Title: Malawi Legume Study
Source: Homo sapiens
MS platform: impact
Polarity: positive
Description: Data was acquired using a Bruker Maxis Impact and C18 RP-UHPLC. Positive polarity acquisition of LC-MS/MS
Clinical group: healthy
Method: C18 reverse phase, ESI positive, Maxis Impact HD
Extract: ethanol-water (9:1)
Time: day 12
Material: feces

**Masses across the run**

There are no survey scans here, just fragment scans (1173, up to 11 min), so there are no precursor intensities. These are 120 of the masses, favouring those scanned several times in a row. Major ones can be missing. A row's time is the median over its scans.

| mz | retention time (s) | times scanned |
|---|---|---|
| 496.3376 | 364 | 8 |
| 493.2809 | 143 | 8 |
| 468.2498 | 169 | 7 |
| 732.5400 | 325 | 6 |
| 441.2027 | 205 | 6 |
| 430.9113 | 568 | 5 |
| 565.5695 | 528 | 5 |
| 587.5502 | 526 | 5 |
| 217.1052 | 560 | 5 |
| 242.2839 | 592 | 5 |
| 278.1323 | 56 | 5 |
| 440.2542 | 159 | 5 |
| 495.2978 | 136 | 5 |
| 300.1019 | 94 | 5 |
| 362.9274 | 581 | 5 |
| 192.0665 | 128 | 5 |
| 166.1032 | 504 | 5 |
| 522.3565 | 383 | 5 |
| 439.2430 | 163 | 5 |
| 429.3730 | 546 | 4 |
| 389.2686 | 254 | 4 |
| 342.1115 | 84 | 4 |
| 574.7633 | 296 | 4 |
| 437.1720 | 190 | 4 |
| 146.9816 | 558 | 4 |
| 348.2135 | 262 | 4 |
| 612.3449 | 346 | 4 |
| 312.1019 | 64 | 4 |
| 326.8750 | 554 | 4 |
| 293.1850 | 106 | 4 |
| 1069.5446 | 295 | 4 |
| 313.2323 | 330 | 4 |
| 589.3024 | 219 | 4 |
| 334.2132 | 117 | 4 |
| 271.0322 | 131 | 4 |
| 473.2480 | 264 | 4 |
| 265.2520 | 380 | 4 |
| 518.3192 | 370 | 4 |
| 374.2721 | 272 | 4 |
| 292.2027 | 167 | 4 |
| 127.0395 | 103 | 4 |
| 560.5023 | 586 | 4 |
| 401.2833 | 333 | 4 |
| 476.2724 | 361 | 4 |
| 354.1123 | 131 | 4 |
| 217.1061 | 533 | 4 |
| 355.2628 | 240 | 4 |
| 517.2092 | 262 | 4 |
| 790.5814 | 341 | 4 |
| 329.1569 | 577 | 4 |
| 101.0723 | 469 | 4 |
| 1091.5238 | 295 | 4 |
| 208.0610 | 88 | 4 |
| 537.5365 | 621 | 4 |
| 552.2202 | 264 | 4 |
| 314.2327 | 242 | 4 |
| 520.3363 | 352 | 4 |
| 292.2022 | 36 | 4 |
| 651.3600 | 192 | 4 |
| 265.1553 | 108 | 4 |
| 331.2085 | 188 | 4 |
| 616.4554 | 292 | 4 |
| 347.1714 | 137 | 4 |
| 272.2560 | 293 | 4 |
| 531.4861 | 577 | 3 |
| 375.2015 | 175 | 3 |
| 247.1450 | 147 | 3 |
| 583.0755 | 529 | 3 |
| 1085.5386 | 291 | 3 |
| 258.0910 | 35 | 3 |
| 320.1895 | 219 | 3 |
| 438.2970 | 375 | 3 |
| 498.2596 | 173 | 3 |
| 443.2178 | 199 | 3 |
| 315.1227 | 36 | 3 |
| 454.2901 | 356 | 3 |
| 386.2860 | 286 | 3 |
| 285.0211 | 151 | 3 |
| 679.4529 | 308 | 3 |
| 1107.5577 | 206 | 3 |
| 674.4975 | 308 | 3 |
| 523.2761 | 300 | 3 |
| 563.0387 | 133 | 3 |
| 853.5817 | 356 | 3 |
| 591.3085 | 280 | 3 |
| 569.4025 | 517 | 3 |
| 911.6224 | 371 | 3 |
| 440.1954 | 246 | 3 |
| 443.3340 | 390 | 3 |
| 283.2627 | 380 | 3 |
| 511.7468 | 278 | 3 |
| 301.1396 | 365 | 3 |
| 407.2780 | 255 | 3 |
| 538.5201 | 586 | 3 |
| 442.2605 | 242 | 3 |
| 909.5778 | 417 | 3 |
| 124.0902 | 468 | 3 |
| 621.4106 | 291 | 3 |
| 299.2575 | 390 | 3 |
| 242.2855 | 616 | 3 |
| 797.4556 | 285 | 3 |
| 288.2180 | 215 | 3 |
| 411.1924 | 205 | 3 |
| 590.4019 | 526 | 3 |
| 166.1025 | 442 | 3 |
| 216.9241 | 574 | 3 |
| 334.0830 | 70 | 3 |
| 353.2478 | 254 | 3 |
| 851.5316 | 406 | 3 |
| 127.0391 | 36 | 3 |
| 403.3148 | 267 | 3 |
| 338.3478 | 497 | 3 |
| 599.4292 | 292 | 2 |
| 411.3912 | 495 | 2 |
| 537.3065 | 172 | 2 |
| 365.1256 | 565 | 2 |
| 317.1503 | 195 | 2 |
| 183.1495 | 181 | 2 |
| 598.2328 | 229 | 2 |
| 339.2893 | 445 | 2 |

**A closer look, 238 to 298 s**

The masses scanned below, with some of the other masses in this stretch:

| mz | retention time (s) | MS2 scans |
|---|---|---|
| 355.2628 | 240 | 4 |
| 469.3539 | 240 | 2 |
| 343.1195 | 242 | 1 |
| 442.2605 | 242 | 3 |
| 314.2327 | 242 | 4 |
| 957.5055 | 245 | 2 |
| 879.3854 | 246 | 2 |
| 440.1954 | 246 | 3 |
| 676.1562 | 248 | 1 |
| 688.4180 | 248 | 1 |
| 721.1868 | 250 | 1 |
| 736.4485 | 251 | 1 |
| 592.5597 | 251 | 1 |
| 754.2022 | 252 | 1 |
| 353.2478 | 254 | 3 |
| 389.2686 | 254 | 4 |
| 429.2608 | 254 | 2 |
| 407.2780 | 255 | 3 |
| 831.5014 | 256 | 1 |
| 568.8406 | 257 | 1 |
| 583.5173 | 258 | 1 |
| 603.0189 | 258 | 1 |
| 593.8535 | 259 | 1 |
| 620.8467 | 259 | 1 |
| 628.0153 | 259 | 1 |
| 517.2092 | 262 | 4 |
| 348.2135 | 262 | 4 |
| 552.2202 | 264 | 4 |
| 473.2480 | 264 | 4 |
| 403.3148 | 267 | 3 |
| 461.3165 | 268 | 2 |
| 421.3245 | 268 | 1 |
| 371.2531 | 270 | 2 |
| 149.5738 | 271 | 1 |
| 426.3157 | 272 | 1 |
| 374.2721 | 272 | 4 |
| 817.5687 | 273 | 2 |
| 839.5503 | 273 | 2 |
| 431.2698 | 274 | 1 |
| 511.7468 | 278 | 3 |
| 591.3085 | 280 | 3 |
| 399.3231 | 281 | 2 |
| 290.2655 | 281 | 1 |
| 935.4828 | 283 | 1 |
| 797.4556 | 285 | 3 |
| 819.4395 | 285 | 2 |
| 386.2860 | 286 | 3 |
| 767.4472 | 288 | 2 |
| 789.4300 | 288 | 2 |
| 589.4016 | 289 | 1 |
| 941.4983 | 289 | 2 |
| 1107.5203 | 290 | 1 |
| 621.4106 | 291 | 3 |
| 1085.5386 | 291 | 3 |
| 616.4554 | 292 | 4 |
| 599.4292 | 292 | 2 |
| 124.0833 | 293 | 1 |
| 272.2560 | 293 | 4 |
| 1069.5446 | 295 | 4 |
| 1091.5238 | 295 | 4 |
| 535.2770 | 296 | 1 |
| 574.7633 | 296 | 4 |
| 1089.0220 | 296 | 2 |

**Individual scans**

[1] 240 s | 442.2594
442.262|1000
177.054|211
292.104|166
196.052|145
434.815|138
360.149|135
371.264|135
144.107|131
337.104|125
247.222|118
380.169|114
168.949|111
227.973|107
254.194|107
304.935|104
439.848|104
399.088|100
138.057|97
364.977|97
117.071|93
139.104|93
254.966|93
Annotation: Ion formula probably C26H36NO5+. Some main peaks are unassigned, so the spectrum may be mixed.

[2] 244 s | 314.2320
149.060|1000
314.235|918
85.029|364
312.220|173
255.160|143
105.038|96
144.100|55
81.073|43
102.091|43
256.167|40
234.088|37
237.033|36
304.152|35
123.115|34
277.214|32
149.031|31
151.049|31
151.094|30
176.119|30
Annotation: Composition C17H32NO4+; not identified further. Confidence 0.99.
Peak formulas, by exact mass:
85.029 C4H5O2+
102.091 C5H12NO+
149.060 C9H9O2+
255.160 C14H23O4+ loss of C3H9N
314.235 precursor

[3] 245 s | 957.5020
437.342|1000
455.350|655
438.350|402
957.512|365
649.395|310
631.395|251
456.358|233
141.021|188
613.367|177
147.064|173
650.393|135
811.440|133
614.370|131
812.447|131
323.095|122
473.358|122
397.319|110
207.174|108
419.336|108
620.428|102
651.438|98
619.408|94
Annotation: Ion formula probably C48H77O19+. Confidence 0.57.
Structure candidates for C48H76O19 [M+H]+, most likely first:
0.10 CC1OC(OC2C(OC3C(OC4CCC5(C)C(CCC6(C)C5C(=O)C=C5C7CC(C)(C)CC(O)C7(C)CCC56C)C4(C)CO)OC(C(=O)O)C(O)C3O)OC(CO)C(O)C2O)C(O)C(O)C1O
0.05 CC1OC(OC2C(OC3C(OC4CCC5(C)C(CCC6(C)C5CC=C5C7CC(C)(C)CC(O)C7(C)C(=O)CC56CO)C4(C)C)OC(C(=O)O)C(O)C3O)OC(CO)C(O)C2O)C(O)C(O)C1O
0.04 CC1OC(OC2CC(C)(C)CC3C4=CC(=O)C5C6(C)CCC(OC7OC(C(=O)O)C(O)C(O)C7OC7OC(CO)C(O)C(O)C7O)C(C)(CO)C6CCC5(C)C4(C)CCC23C)C(O)C(O)C1O
0.81 other
Peak formulas, by exact mass:
207.174 C14H23O+
323.095 C12H19O10+
419.336 C23H47O6+
437.342 C30H45O2+
455.350 C30H47O3+
619.408 C32H59O11+
631.395 C29H59O14+
649.395 C36H57O10+
957.512 precursor

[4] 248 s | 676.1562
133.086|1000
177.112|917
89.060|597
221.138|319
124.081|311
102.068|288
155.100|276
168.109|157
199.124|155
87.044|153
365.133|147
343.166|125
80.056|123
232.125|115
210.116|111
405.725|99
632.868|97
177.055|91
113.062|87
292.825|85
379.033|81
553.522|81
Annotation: Low-mass fragments fit 89.060 C4H9O2+, 87.044 C4H7O2+. Commonly read as 89.060 (polyethylene glycol unit), though other structures fit. Formula: undetermined. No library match.

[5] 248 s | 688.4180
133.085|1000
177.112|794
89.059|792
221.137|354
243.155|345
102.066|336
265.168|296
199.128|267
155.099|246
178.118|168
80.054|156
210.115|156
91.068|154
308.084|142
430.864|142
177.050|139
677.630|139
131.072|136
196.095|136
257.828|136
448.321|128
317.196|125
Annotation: Ion formula probably C35H63NO10P+. Confidence 0.53.
Peak formulas, by exact mass:
317.196 C16H29O6+
448.321 C23H47NO5P+

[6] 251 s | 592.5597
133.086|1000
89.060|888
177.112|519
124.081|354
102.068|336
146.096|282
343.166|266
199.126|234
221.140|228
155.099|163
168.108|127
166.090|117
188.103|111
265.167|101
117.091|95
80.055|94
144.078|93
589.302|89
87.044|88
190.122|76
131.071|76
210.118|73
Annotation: Low-mass fragments fit 146.096 C10H12N+, 89.060 C4H9O2+, 87.044 C4H7O2+. Commonly read as 89.060 (polyethylene glycol unit), though other structures fit. Formula: undetermined. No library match.

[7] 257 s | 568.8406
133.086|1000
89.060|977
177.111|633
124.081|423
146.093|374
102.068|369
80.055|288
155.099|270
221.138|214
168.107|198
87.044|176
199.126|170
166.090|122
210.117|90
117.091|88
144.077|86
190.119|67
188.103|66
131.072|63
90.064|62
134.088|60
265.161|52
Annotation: Low-mass fragments fit 89.060 C4H9O2+, 87.044 C4H7O2+. Commonly read as 89.060 (polyethylene glycol unit), though other structures fit. Formula: undetermined. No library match.

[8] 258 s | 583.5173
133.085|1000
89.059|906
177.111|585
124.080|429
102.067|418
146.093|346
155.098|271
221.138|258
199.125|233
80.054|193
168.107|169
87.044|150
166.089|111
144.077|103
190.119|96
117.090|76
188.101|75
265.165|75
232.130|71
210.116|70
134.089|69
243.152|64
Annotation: Low-mass fragments fit 89.059 C4H9O2+, 87.044 C4H7O2+. Commonly read as 89.059 (polyethylene glycol unit), though other structures fit. Formula: undetermined. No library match.

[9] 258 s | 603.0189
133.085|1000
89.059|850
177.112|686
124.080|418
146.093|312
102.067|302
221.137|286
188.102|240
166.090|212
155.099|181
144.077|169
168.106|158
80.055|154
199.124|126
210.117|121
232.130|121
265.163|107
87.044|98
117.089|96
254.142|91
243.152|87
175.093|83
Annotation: Low-mass fragments fit 89.059 C4H9O2+, 87.044 C4H7O2+. Commonly read as 89.059 (polyethylene glycol unit), though other structures fit. Formula: undetermined. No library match.

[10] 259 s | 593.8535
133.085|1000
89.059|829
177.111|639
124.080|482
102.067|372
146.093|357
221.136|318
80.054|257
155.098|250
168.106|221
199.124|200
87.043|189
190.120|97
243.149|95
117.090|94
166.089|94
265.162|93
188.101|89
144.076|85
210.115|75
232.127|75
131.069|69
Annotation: Low-mass fragments fit 144.076 C5H10N3O2+, 89.059 C4H9O2+, 87.043 C4H7O2+. Commonly read as 89.059 (polyethylene glycol unit), though other structures fit. Formula: undetermined. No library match.

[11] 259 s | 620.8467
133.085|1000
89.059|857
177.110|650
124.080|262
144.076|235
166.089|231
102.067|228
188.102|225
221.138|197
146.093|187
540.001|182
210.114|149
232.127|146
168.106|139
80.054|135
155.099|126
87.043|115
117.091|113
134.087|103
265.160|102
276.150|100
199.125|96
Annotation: Low-mass fragments fit 144.076 C5H10N3O2+, 89.059 C4H9O2+, 87.043 C4H7O2+. Commonly read as 89.059 (polyethylene glycol unit), though other structures fit. Formula: undetermined. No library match.

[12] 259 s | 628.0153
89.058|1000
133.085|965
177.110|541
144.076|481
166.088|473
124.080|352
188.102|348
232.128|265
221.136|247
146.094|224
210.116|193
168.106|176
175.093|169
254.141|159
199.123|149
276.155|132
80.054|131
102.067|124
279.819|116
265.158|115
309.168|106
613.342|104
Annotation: Low-mass fragments fit 144.076 C5H10N3O2+. Formula: undetermined. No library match.

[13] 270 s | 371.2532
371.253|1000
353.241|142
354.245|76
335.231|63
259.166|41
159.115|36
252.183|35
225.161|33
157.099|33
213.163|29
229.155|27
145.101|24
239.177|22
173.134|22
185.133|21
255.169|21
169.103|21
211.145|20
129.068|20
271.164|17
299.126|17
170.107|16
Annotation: Ion formula probably C19H35N2O5+. This scan alone may not settle the call. Confidence 0.73.
Peak formulas, by exact mass:
145.101 C11H13+
169.103 C13H13+
185.133 C14H17+
211.145 C11H19N2O2+
213.163 C16H21+
225.161 C12H21N2O2+
229.155 C11H21N2O3+
239.177 C13H23N2O2+
255.169 C13H23N2O3+
259.166 C12H23N2O4+
271.164 C13H23N2O4+
335.231 C19H31N2O3+ loss of 2 H2O
353.241 C19H33N2O4+ loss of H2O
371.253 precursor

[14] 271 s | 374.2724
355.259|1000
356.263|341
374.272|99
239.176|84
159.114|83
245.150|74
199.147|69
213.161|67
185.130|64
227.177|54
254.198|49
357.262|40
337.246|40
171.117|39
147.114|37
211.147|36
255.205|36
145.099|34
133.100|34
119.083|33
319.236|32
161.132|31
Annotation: Ion formula probably C23H36NO3+. This scan alone may not settle the call. Some main peaks are unassigned, so the spectrum may be mixed.

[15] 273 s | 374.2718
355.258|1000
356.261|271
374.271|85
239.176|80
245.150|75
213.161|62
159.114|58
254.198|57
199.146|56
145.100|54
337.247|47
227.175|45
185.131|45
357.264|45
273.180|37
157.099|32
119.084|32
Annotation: Ion formula probably C23H36NO3+. This scan alone may not settle the call. Some main peaks are unassigned, so the spectrum may be mixed.

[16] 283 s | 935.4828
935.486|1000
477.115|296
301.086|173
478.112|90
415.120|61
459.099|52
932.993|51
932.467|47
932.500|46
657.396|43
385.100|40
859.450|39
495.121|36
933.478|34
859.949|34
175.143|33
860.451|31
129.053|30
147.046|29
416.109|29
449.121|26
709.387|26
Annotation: Mass differences fit C2H5NO2 to 860.451. Formula: undetermined. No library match.

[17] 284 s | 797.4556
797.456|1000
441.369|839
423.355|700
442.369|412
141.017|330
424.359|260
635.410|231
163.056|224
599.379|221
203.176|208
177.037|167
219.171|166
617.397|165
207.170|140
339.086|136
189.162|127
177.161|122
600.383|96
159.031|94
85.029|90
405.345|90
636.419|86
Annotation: Low-mass fragments fit 85.029 C4H5O2+. Formula: undetermined. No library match.

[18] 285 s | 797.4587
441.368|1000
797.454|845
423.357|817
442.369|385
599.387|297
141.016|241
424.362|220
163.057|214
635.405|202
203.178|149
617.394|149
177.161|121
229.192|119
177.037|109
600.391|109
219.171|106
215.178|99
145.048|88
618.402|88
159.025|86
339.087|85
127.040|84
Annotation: Mass differences fit C6H10O5 to 635.405, C6H12O6 to 617.394. Formula: undetermined. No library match.

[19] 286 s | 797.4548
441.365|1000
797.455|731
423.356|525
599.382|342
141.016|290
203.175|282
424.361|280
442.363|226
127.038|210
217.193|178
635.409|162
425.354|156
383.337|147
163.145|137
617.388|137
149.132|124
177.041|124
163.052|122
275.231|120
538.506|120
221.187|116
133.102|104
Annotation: Mass differences fit C6H12O6 to 617.388. Low-mass fragments fit 133.102 C10H13+. Formula: undetermined. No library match.

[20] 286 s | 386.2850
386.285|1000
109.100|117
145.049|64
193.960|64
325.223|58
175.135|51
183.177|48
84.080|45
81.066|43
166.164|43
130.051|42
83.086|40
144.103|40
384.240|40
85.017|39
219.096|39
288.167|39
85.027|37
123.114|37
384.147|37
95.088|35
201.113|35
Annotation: Low-mass fragments fit 144.103 C7H14NO2+, 84.080 C5H10N+, 83.086 C6H11+. Commonly read as 84.080 (lysine or pipecolate immonium), though other structures fit. Formula: undetermined. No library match.

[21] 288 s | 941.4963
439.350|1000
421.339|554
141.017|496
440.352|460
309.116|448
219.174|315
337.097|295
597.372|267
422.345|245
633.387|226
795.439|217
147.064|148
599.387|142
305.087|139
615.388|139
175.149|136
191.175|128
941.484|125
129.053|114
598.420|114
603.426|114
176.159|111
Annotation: Mass differences fit C6H10O4 to 795.439. Formula: undetermined. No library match.

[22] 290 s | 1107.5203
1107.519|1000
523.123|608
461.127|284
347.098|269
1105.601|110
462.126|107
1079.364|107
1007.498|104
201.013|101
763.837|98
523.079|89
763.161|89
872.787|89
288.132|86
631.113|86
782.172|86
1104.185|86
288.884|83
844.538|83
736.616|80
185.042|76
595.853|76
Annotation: Ion formula probably C54H84KO21+. This ion alone may not settle the call.

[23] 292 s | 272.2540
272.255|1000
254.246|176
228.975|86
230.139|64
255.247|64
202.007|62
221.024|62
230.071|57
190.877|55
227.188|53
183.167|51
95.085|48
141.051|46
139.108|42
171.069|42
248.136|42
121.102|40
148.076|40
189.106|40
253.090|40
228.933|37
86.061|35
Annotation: Formula: undetermined. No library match.

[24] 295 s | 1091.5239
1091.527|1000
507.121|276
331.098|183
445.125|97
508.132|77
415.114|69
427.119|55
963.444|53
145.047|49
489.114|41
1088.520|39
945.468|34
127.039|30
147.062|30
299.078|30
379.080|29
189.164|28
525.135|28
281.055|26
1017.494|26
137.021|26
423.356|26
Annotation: Mass differences fit C6H10O4 to 945.468. Formula: undetermined. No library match.

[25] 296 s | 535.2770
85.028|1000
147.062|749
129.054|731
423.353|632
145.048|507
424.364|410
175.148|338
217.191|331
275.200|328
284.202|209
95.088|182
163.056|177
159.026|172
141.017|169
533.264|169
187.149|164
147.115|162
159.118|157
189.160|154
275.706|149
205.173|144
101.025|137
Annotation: Ion formula probably C25H43O12+. Some main peaks are unassigned, so the spectrum may be mixed.

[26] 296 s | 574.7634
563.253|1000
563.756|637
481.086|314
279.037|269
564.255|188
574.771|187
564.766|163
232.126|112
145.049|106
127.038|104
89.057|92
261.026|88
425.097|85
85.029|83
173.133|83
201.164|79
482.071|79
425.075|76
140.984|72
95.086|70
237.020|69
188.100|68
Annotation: Low-mass fragments fit 173.133 C13H17+, 95.086 C7H11+, 85.029 C4H5O2+. Formula: undetermined. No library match.

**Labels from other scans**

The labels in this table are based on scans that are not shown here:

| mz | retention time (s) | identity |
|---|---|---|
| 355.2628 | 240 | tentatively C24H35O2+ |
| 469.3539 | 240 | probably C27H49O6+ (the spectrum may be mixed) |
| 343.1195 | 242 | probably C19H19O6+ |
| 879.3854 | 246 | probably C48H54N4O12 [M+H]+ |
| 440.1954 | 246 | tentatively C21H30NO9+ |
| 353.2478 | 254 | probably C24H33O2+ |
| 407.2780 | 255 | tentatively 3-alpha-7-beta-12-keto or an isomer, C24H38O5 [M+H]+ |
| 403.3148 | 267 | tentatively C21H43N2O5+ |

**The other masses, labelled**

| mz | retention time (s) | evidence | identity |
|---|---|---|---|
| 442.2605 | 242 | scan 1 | tentatively C26H36NO5+ (the spectrum may be mixed) |
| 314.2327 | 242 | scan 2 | C17H32NO4+ |
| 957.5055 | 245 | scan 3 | tentatively C48H77O19+ |
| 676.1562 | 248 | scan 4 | not assigned |
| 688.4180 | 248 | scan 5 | tentatively C35H63NO10P+ |
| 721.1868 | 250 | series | likely a PEG-type polymer or detergent, in a series with steps of C2H4O |
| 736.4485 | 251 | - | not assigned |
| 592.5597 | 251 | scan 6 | not assigned |
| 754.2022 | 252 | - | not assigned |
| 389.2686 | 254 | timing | probably [M+H-H2O]+ of the molecule that gives 407.2780 (tentatively 3-alpha-7-beta-12-keto or an isomer) |
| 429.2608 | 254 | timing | probably [M+Na]+ of the molecule that gives 407.2780 (tentatively 3-alpha-7-beta-12-keto or an isomer) |
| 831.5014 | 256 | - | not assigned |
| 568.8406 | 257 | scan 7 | not assigned |
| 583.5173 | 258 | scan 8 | not assigned |
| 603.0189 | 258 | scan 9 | not assigned |
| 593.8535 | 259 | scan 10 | not assigned |
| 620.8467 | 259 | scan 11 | not assigned |
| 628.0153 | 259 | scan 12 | not assigned |
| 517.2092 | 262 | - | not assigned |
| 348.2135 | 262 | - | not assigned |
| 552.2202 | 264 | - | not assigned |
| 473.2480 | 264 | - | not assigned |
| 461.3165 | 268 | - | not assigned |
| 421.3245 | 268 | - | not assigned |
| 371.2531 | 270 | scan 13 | tentatively C19H35N2O5+ |
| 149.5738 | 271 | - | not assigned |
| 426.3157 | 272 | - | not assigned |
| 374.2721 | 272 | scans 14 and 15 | tentatively C23H36NO3+ (the spectrum may be mixed) |
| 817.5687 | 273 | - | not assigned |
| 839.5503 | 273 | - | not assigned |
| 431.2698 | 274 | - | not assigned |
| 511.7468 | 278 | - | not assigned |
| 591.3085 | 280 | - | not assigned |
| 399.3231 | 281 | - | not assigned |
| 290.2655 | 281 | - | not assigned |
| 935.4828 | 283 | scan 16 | not assigned |
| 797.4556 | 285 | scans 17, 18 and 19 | not assigned |
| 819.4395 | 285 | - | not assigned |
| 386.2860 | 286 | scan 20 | not assigned |
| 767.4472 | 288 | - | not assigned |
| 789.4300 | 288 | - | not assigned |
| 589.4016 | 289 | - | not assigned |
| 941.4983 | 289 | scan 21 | not assigned |
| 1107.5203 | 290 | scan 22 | tentatively C54H84KO21+ |
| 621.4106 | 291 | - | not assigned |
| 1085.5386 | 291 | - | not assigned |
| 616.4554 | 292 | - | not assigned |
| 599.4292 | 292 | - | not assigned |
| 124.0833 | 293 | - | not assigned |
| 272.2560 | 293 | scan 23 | not assigned |
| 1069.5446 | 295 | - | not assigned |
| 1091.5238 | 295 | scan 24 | not assigned |
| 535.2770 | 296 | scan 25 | tentatively C25H43O12+ (the spectrum may be mixed) |
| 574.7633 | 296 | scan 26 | not assigned |
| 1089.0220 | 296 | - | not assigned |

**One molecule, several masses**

- At 255 s, 3 masses probably come from one molecule, tentatively 3-alpha-7-beta-12-keto or an isomer (C24H38O5): 407.2780 [M+H]+, 429.2608 [M+Na]+ and 389.2686 [M+H-H2O]+.